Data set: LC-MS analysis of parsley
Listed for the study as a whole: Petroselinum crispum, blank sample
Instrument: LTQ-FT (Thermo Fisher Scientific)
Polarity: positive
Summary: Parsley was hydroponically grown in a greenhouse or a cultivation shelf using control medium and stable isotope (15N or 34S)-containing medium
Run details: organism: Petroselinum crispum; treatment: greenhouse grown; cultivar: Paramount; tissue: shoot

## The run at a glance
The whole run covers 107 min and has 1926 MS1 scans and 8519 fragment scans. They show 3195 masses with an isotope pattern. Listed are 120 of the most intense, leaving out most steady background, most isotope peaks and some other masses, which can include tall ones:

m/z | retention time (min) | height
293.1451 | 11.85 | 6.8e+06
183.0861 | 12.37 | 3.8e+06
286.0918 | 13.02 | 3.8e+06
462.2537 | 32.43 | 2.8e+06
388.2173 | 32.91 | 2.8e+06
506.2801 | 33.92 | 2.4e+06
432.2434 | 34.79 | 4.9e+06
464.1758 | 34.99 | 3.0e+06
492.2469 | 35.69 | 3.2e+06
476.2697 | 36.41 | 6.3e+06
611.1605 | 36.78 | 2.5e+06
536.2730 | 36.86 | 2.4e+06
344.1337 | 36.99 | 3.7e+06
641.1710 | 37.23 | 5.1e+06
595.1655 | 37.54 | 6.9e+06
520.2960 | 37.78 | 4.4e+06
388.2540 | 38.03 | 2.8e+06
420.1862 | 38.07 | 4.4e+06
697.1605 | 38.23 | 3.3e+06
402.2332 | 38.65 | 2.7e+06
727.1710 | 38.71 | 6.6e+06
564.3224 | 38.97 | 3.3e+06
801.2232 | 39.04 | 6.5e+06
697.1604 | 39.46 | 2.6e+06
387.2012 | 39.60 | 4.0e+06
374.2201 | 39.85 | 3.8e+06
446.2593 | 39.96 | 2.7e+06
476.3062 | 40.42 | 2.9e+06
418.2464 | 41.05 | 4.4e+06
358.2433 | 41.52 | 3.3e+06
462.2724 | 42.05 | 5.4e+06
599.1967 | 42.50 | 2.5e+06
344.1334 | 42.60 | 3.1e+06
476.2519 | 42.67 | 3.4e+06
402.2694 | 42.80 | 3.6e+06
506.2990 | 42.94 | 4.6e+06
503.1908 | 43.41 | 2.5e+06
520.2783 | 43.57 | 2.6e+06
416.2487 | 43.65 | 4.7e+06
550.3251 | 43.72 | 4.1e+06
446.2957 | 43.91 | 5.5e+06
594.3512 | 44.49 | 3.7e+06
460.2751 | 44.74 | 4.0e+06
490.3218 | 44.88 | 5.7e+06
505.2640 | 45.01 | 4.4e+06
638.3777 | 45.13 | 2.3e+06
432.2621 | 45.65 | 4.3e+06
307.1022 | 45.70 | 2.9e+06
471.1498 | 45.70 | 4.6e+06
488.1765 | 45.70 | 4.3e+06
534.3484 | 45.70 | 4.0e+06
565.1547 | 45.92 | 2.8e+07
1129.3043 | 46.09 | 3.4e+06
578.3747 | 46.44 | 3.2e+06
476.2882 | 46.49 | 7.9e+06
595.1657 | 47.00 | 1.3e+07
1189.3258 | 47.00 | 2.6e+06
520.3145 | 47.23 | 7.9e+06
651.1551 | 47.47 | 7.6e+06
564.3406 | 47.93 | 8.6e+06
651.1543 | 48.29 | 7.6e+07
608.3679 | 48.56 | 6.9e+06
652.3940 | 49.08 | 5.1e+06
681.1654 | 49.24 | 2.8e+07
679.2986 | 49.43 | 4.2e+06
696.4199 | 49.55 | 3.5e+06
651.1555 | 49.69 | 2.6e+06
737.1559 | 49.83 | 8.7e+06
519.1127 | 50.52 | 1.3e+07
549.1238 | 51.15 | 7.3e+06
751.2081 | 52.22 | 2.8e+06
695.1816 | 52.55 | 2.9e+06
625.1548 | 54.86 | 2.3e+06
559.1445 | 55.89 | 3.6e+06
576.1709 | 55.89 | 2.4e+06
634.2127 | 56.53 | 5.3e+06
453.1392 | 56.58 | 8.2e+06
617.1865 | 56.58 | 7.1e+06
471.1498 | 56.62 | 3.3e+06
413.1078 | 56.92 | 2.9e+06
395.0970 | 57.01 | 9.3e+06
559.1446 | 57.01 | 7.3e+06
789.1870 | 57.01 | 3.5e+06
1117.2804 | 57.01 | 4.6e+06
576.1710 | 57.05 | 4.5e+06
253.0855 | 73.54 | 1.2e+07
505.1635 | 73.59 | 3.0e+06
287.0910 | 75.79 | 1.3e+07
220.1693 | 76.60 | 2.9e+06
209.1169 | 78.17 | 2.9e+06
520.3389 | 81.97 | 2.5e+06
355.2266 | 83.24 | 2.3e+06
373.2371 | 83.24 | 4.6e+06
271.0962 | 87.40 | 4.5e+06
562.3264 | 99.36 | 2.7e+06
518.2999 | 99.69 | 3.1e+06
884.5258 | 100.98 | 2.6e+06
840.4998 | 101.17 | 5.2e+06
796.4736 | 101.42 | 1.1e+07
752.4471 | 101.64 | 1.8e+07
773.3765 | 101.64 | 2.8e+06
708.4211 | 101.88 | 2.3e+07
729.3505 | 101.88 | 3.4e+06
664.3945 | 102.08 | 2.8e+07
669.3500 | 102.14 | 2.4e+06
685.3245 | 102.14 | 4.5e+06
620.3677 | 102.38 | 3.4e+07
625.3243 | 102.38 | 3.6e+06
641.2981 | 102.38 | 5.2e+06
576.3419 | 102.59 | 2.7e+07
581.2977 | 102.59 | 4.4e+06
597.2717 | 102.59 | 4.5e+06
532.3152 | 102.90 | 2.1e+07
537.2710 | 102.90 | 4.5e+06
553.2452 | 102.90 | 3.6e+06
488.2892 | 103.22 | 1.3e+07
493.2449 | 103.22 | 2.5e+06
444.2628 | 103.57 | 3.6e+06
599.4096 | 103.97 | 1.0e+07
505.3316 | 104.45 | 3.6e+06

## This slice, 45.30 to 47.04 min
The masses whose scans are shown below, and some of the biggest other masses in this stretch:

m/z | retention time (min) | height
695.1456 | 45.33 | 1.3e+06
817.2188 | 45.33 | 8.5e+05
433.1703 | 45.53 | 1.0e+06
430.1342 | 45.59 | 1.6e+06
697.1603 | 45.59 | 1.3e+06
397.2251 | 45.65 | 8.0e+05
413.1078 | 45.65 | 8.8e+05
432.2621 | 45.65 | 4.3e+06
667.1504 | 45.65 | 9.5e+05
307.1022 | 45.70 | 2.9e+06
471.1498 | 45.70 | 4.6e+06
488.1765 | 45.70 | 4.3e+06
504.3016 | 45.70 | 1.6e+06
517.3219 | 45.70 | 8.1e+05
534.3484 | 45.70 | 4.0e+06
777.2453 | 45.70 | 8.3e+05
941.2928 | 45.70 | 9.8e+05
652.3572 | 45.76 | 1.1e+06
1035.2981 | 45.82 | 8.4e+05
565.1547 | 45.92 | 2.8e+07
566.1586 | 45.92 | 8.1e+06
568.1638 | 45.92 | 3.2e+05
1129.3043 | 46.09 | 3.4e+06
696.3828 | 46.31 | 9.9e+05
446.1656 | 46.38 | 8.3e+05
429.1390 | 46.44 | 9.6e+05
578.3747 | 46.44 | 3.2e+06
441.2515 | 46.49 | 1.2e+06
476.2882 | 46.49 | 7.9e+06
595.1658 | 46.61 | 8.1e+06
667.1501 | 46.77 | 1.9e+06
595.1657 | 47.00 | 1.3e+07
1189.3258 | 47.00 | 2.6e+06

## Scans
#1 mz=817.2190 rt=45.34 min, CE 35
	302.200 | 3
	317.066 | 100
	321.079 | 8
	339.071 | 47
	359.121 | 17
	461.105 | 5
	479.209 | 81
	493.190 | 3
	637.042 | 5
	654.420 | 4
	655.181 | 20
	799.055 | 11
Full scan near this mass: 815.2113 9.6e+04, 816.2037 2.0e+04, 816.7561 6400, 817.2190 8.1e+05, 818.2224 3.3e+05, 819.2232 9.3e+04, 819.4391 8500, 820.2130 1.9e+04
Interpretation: Ion formula probably C38H41O20+. (p = 0.68).
Fragment ions:
- m/z 317.066 C16H13O7+
- m/z 339.071 C15H15O9+
- m/z 479.209 C28H31O7+
- m/z 655.181 C36H31O12+

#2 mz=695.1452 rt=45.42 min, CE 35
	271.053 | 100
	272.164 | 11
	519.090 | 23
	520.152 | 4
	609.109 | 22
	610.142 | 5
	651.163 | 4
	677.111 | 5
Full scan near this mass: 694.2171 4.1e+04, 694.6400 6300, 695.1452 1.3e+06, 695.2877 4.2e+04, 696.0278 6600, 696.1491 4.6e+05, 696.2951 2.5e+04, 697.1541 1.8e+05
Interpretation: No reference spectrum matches. Tentative formulas, best first: C22H37N2O19P2+, score 0.23.

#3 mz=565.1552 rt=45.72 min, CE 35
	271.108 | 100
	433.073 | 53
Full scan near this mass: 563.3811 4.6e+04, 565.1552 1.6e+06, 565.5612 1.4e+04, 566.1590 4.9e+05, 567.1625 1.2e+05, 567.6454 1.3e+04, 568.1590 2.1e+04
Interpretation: Composition C26H29O14+; not identified further. This scan alone may not settle the call. Some main peaks are unassigned, so the spectrum may be mixed.

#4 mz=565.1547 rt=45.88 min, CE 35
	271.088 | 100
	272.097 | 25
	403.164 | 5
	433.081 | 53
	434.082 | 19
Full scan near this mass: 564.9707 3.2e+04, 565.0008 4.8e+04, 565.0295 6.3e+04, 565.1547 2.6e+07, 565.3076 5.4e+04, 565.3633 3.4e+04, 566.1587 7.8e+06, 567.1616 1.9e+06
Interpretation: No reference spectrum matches. Tentative formulas, best first: C18H35N2O14P2+, score 0.09.

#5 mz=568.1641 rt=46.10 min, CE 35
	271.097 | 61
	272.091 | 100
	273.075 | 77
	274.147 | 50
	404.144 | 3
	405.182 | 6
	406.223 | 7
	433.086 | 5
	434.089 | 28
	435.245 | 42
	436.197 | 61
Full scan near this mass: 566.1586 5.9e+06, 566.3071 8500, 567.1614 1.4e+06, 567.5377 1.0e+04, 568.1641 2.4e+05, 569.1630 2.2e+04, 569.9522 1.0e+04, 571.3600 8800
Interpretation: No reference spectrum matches. Tentative formulas, best first: C24H35NNaO9S2+, score 0.10.

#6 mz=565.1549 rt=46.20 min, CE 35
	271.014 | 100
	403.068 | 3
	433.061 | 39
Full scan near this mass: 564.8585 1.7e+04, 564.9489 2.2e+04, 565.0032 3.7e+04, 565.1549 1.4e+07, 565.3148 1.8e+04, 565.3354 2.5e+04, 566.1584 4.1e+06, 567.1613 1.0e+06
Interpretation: Ion formula probably C26H29O14+. This scan alone may not settle the call.

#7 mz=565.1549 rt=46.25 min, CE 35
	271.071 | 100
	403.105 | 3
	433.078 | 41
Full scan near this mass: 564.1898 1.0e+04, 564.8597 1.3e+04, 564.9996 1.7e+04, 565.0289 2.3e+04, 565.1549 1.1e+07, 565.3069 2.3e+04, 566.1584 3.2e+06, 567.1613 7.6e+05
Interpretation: Ion formula probably C26H29O14+. This scan alone may not settle the call. Some main peaks are unassigned, so the spectrum may be mixed.

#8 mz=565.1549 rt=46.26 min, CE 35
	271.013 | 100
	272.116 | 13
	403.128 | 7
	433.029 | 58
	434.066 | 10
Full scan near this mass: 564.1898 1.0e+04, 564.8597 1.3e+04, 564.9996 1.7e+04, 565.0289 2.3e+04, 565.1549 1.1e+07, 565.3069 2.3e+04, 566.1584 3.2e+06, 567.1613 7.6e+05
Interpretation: Ion formula probably C26H29O14+. This scan alone may not settle the call.

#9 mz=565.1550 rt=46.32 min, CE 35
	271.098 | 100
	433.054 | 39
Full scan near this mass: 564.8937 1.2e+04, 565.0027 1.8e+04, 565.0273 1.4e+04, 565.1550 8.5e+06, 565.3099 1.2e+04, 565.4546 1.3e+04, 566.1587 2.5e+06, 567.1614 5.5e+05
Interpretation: Ion formula probably C26H29O14+. This scan alone may not settle the call.

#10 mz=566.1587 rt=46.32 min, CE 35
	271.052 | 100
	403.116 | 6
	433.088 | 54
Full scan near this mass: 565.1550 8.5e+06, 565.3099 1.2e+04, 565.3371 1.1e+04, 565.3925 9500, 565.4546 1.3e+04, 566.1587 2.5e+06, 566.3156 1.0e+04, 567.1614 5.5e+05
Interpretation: Ion formula probably C26H29O14+. The selected precursor is its M+1 isotope peak.

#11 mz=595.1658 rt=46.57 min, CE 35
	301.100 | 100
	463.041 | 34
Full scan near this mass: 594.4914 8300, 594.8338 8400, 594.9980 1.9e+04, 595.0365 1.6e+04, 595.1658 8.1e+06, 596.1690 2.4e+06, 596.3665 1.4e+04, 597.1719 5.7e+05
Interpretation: Composition C27H31O15+; not identified further. This scan alone may not settle the call.

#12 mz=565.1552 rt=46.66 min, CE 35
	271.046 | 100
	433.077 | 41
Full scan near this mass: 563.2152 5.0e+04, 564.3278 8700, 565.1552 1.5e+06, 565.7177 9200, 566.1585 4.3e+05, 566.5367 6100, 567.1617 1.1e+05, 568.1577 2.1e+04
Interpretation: Ion formula probably C26H29O14+. This scan alone may not settle the call. (p = 0.83).
Fragment ions:
- m/z 271.046 C11H11O8+
- m/z 433.077 C20H17O11+

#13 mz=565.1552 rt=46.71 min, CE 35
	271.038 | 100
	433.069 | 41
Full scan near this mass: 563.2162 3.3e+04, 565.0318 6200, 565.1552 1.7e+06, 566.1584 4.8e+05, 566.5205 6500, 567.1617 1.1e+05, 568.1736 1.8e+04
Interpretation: Ion formula probably C26H29O14+. This scan alone may not settle the call.

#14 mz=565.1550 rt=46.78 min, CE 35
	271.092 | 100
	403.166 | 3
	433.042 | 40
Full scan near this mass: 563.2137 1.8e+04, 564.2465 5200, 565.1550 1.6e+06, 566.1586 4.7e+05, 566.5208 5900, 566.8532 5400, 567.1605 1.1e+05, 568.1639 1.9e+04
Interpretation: Ion formula probably C26H29O14+. This scan alone may not settle the call. Some main peaks are unassigned, so the spectrum may be mixed.

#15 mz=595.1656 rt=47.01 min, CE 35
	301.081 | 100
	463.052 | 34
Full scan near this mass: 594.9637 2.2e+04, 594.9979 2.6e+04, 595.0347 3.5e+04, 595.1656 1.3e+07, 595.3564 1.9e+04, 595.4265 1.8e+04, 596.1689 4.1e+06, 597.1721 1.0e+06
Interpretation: Composition C27H31O15+; not identified further. This scan alone may not settle the call. Some main peaks are unassigned, so the spectrum may be mixed.

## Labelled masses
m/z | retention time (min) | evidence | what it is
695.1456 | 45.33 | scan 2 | unlabelled
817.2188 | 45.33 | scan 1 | tentatively C38H41O20+
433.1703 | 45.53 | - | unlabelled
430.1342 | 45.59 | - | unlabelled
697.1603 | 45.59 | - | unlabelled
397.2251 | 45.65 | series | probably an ethoxylated polymer, one of a series with steps of C2H4O
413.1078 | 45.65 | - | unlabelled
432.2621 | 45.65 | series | probably an ethoxylated polymer, one of a series with steps of C2H4O
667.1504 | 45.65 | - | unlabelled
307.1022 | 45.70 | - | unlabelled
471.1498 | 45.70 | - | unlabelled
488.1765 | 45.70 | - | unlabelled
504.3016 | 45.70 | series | probably an ethoxylated polymer, one of a series with steps of C2H4O
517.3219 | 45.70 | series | probably an ethoxylated polymer, one of a series with steps of C2H4O
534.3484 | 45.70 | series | probably an ethoxylated polymer, one of a series with steps of C2H4O
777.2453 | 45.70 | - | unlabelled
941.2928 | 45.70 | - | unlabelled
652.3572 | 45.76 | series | probably an ethoxylated polymer, one of a series with steps of C2H4O
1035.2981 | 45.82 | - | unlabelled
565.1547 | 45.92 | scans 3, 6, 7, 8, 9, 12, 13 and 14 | probably C26H29O14+ (the spectrum may be mixed)
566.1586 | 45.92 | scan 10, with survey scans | probably an isotope peak of 565.1547
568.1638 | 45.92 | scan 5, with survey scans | probably an isotope peak of 565.1547
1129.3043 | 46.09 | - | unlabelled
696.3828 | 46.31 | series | probably an ethoxylated polymer, one of a series with steps of C2H4O
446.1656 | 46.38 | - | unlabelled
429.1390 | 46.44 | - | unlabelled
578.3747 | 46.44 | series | probably an ethoxylated polymer, one of a series with steps of C2H4O
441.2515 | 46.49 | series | probably an ethoxylated polymer, one of a series with steps of C2H4O
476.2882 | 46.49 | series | probably an ethoxylated polymer, one of a series with steps of C2H4O
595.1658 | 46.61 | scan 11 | probably C27H31O15+
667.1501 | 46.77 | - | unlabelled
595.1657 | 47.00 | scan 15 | probably C27H31O15+ (the spectrum may be mixed)
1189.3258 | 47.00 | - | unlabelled